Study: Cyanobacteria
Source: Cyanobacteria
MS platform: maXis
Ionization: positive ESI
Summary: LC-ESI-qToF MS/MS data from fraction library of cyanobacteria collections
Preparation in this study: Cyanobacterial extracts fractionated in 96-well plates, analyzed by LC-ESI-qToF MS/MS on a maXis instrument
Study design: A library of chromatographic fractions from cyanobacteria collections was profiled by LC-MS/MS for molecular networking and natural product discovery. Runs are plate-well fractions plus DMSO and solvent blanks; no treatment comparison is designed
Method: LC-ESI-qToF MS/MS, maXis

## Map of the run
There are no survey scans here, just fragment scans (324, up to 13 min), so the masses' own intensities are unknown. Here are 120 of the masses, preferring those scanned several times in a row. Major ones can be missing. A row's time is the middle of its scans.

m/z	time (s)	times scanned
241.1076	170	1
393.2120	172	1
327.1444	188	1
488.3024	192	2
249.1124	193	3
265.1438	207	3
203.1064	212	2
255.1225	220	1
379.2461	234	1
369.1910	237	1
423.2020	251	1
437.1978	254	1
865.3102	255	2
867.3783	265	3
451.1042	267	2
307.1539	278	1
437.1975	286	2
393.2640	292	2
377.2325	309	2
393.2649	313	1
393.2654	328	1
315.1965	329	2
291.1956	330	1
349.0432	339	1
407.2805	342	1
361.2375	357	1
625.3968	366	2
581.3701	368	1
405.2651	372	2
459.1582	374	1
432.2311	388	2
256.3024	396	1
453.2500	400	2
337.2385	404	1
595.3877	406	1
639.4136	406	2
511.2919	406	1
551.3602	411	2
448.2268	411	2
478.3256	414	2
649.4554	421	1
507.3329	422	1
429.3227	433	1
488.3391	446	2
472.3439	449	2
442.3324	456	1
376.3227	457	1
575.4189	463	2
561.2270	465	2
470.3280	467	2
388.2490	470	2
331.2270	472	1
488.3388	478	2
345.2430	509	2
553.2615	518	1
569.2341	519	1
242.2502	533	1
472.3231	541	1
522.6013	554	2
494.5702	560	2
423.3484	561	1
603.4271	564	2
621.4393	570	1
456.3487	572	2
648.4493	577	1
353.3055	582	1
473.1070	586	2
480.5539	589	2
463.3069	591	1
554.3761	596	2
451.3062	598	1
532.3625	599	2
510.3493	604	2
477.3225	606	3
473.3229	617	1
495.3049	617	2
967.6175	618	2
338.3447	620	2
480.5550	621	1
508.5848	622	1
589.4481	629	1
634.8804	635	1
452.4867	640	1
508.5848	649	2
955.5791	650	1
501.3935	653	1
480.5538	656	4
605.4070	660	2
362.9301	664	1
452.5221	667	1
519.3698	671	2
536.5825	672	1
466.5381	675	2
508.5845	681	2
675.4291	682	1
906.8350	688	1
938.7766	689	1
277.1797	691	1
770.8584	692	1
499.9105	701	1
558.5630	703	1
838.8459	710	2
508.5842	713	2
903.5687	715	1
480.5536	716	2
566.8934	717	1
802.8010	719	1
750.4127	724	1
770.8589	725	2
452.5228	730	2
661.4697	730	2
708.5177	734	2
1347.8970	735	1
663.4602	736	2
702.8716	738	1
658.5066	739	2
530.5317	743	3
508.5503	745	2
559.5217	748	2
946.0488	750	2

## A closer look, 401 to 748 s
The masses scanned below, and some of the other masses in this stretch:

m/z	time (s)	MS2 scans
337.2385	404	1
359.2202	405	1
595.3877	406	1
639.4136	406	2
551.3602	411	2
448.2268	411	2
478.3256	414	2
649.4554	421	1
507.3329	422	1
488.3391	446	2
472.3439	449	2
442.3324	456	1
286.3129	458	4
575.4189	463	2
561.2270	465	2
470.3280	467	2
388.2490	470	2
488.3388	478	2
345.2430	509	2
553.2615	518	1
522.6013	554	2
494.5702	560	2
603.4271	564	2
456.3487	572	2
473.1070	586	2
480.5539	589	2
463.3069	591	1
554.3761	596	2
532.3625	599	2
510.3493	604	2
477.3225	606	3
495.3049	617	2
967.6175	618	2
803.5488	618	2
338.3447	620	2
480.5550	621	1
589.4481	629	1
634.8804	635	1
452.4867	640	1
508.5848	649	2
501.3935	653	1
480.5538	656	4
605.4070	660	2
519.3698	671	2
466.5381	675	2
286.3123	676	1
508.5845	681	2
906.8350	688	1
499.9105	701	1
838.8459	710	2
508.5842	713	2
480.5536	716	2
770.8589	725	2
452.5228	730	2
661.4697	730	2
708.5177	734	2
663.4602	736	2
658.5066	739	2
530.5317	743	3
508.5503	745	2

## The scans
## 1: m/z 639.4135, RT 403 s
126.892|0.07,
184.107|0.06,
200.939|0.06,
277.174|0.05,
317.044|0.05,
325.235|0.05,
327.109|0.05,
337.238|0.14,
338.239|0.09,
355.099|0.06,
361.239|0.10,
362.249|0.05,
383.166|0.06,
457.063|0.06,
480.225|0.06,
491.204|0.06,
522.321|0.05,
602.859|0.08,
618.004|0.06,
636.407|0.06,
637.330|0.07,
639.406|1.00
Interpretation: Best ion formula, uncertain: C33H60NaO10+. This ion alone may not settle the call.

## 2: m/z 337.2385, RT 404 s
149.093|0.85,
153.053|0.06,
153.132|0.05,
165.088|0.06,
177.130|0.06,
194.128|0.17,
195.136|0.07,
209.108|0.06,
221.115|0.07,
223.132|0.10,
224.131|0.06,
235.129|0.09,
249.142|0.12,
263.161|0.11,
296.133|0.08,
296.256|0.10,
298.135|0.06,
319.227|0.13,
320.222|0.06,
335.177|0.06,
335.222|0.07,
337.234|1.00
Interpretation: Likely formula C18H34O4 ([M+Na]+, ion C18H34NaO4+). A better scan would help confirm this. (p = 0.75).
Assigned peaks:
- 149.093 C8H14NaO+
- 165.088 C8H14NaO2+
- 221.115 C11H18NaO3+
- 223.132 C11H20NaO3+
- 235.129 C12H20NaO3+
- 263.161 C14H24NaO3+ (C4H10O lost)
- 319.227 C18H32NaO3+ (H2O lost)
- 337.234 C18H34NaO4+ (precursor)

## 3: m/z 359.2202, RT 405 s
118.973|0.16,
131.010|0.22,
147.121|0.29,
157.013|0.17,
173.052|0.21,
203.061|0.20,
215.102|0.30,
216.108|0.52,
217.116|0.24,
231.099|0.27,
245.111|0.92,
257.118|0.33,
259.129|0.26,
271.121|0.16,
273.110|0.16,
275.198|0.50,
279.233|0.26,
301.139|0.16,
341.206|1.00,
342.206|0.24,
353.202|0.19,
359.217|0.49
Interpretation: Comes out with scan 2, and together they fit one molecule, C18H34O4, as [M+Na]+ there and [M+2Na-H]+ here. Going by this scan only: Composition C20H32NaO4+; not identified further. A better scan would help confirm this. Much of the strong signal is not assigned to this ion.

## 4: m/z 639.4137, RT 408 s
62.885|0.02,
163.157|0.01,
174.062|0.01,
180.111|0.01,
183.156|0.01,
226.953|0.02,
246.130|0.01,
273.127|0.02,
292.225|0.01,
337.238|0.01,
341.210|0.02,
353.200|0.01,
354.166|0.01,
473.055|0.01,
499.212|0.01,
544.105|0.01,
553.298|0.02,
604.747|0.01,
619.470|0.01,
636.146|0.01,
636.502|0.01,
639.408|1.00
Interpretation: Best ion formula, uncertain: C33H60NaO10+. This ion alone may not settle the call.

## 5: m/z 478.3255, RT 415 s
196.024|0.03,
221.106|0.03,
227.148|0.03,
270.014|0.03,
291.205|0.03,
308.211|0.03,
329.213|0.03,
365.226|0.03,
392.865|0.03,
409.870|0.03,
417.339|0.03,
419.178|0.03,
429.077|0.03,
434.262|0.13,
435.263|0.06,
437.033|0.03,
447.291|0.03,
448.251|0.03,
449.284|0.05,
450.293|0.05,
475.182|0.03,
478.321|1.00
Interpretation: Tentatively CCN=C1C=CC(=C(c2ccc(N(CC)CC)cc2)c2ccc(N(CC)CC)cc2)c2ccccc21 (C33H39N3, [M+H]+).

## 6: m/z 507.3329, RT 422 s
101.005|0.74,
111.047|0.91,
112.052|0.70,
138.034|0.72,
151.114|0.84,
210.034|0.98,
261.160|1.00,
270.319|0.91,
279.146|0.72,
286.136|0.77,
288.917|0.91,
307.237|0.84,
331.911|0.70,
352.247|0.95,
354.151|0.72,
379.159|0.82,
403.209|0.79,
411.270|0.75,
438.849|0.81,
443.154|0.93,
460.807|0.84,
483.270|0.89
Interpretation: Best ion formula, uncertain: C27H48NaO7+. This ion alone may not settle the call.

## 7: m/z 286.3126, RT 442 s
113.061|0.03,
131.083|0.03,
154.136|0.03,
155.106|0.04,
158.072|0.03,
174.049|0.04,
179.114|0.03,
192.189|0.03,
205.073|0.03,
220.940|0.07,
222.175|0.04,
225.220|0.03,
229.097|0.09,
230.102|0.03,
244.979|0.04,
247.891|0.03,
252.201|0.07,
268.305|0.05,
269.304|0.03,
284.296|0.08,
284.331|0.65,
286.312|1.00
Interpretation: Best ion formula, uncertain: C18H40NO+. A better scan would help confirm this.

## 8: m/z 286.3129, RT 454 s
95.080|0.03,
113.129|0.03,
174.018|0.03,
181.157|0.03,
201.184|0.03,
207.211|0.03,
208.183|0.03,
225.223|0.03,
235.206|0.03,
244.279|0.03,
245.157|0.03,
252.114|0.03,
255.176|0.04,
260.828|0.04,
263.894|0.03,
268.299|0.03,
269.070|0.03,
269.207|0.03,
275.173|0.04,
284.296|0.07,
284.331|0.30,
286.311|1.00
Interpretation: Best ion formula, uncertain: C18H40NO+. A better scan would help confirm this.

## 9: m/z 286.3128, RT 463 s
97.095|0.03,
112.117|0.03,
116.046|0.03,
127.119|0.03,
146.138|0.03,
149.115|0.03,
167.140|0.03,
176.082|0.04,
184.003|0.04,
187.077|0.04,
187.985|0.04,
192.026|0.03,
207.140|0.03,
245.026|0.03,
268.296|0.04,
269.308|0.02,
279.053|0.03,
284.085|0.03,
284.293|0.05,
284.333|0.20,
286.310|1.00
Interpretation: Composition C18H40NO+; not identified further. A better scan would help confirm this.

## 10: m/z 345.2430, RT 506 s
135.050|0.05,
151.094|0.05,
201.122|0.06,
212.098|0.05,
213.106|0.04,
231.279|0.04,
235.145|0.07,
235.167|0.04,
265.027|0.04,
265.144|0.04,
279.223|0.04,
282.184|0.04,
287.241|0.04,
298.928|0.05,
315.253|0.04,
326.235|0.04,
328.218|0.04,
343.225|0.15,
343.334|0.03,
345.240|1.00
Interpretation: Best ion formula, uncertain: C20H34NaO3+. This ion alone may not settle the call.

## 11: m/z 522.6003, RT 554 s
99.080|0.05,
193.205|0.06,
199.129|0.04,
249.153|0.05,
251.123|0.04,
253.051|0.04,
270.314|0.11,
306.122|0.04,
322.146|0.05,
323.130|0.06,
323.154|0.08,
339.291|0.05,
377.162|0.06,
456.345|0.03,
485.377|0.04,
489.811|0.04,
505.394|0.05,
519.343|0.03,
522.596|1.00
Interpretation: Best ion formula, uncertain: C36H76N+. A better scan would help confirm this.

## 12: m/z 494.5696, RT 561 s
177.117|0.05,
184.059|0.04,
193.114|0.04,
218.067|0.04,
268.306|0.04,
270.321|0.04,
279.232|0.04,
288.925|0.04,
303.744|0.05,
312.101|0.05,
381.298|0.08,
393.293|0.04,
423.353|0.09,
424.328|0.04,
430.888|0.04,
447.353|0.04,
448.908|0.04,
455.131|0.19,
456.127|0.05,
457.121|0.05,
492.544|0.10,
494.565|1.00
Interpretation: Best ion formula, uncertain: C34H72N+. A better scan would help confirm this.

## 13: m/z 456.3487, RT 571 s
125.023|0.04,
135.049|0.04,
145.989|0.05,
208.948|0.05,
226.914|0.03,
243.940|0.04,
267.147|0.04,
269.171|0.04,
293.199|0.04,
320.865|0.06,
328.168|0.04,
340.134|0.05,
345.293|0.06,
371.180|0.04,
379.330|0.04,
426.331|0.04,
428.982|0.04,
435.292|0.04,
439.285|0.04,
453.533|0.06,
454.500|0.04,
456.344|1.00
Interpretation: Best ion formula, uncertain: C27H47NNaO3+. This ion alone may not settle the call.

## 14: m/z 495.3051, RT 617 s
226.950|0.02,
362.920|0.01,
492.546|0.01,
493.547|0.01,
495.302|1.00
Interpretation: Composition C29H45NaO3P+; not identified further. This ion alone may not settle the call.

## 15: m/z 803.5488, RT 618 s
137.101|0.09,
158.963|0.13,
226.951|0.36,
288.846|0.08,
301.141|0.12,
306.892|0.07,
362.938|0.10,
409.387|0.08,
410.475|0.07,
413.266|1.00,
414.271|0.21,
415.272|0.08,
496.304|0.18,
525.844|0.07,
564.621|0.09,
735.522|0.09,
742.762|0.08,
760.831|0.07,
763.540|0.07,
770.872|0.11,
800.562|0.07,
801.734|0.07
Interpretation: Best ion formula, uncertain: C48H76NaO8+. (p = 0.83).
Assigned peaks:
- 409.387 C30H49+

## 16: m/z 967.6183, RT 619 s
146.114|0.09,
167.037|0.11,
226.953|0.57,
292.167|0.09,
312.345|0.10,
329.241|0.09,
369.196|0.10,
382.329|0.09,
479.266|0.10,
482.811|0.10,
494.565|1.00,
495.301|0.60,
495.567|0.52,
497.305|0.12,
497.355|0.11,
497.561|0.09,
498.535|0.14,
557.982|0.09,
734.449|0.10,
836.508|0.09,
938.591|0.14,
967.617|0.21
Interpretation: Composition C58H90NaO6P2+; not identified further. This ion alone may not settle the call. Much of the strong signal is not assigned to this ion.

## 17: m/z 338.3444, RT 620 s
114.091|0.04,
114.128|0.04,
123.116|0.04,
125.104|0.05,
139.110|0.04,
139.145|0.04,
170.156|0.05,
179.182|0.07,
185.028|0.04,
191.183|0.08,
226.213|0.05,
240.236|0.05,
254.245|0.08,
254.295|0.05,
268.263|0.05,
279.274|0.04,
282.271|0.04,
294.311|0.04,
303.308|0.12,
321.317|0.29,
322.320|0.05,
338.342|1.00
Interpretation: A weak lead: FA 22:1 amide, C22H43NO, [M+H]+. (p = 0.69).
Assigned peaks:
- 114.091 C6H12NO+
- 114.128 C7H16N+
- 123.116 C9H15+
- 139.110 C9H15O+
- 254.245 C16H32NO+ (C6H12 lost)
- 268.263 C17H34NO+ (C5H10 lost)
- 303.308 C22H39+ (H2O + NH3 lost)
- 321.317 C22H41O+ (NH3 lost)
- 338.342 C22H44NO+ (precursor)

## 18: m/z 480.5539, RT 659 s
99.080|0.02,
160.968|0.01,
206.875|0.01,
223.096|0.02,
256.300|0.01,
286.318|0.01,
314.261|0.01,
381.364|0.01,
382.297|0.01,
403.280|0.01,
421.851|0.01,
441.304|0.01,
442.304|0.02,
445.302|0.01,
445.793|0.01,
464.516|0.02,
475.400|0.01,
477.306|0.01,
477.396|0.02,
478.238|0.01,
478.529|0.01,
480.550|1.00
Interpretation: Best ion formula, uncertain: C33H70N+. A better scan would help confirm this.

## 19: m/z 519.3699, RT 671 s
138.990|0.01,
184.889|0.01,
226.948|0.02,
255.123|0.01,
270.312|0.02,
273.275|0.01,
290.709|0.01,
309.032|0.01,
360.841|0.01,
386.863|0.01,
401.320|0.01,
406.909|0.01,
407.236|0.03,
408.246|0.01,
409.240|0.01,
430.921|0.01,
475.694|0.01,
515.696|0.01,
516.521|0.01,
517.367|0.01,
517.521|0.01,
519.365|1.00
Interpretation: Best ion formula, uncertain: C29H52NaO6+. A better scan would help confirm this.

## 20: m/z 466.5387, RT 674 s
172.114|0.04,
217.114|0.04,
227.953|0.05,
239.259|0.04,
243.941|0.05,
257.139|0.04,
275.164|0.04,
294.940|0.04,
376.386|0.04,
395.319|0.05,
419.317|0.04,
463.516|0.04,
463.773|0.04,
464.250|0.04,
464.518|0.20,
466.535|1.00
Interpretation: Best ion formula, uncertain: C32H68N+. A better scan would help confirm this.

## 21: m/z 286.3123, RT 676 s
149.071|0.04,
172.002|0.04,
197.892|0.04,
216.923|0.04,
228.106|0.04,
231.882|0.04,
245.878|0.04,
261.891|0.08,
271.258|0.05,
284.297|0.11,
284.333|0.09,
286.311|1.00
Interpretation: Best ion formula, uncertain: C18H40NO+. A better scan would help confirm this.

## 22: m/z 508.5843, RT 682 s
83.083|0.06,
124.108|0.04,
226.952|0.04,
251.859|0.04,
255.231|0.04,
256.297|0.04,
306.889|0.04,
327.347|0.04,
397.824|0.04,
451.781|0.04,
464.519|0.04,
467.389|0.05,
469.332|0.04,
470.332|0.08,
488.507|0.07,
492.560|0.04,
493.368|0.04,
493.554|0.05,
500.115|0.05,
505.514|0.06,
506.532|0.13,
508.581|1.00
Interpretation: Best ion formula, uncertain: C35H74N+. A better scan would help confirm this.

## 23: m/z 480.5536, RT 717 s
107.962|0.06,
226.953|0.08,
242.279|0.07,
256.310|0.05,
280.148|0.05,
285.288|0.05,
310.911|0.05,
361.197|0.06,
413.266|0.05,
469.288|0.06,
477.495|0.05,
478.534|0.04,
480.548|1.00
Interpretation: Best ion formula, uncertain: C33H70N+. A better scan would help confirm this.

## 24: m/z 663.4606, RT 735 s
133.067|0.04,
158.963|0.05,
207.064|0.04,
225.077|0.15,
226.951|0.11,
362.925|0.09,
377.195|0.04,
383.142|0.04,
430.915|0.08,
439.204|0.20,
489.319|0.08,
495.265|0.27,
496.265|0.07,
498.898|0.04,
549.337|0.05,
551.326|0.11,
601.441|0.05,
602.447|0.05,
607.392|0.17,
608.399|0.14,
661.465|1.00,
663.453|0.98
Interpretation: Best ion formula, uncertain: C42H64O4P+. A better scan would help confirm this.

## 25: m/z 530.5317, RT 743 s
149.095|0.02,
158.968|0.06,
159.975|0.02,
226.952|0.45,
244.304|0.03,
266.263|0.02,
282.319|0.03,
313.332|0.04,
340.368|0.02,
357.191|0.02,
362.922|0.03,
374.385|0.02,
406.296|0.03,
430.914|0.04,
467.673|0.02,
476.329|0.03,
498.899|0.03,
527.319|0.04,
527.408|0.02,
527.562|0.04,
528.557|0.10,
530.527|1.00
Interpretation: Best ion formula, uncertain: C34H69NNaO+. This ion alone may not settle the call.

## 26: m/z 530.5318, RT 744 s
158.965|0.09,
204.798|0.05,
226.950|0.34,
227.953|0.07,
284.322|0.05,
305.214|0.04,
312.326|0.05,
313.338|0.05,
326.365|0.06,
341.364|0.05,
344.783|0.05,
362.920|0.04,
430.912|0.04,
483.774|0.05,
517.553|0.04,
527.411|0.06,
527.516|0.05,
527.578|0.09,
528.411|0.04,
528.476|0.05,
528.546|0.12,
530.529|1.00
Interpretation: Best ion formula, uncertain: C34H69NNaO+. This ion alone may not settle the call.

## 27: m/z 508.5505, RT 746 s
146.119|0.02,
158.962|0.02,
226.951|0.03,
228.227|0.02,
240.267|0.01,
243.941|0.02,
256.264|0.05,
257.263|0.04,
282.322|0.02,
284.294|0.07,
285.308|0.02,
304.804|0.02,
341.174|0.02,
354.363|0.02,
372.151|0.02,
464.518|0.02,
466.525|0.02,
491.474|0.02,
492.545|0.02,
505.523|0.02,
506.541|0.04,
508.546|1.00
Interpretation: Best ion formula, uncertain: C34H70NO+. A better scan would help confirm this.

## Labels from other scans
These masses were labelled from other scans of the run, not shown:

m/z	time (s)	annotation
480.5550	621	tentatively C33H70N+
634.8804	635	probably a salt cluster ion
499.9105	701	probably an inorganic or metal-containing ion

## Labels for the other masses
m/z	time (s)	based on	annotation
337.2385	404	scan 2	probably C18H34O4 [M+Na]+
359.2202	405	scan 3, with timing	probably C20H32NaO4+ (the spectrum may be mixed), though it may just be [M+2Na-H]+ of the molecule that gives 337.2385 (C18H34O4)
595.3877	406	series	likely an ethoxylated polymer, one of a series 44.026 Da apart in neutral mass
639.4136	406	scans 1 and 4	tentatively C33H60NaO10+, in a PEG-type series, so probably a contaminant
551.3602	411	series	likely an ethoxylated polymer, one of a series 44.026 Da apart in neutral mass
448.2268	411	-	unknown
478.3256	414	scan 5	tentatively CCN=C1C=CC(=C(c2ccc(N(CC)CC)cc2)c2ccc(N(CC)CC)cc2)c2ccccc21, C33H39N3 [M+H]+, usually a lab contaminant
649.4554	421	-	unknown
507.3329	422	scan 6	tentatively C27H48NaO7+, in a PEG-type series, so probably a contaminant
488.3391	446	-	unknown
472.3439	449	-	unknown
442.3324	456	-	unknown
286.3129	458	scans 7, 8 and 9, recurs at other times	tentatively C18H40NO+ (perhaps background, or a peak's tail)
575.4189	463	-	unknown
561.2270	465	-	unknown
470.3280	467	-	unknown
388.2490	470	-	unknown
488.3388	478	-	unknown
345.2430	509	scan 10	tentatively C20H34NaO3+
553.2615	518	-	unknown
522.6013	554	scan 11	tentatively C36H76N+
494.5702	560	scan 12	tentatively C34H72N+
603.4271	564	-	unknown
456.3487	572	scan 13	tentatively C27H47NNaO3+
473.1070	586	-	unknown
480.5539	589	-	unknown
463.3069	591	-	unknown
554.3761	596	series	likely an ethoxylated polymer, one of a series 44.026 Da apart in neutral mass
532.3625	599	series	likely an ethoxylated polymer, one of a series 44.026 Da apart in neutral mass
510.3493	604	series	likely an ethoxylated polymer, one of a series 44.026 Da apart in neutral mass
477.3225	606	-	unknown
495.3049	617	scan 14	probably C29H45NaO3P+
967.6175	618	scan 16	probably C58H90NaO6P2+ (the spectrum may be mixed)
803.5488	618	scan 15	tentatively C48H76NaO8+
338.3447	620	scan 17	tentatively FA 22:1 amide, C22H43NO [M+H]+, usually a lab contaminant
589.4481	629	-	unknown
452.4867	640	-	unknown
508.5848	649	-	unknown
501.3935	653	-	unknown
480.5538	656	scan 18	tentatively C33H70N+
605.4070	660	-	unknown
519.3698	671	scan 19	tentatively C29H52NaO6+
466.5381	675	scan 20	tentatively C32H68N+
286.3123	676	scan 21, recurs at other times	tentatively C18H40NO+ (perhaps background, or a peak's tail)
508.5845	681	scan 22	tentatively C35H74N+
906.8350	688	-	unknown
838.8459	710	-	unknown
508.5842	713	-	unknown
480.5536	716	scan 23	tentatively C33H70N+
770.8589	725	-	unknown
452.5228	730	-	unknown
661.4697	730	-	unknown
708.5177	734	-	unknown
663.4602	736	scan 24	tentatively C42H64O4P+
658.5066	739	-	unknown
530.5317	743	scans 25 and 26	tentatively C34H69NNaO+
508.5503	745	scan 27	tentatively C34H70NO+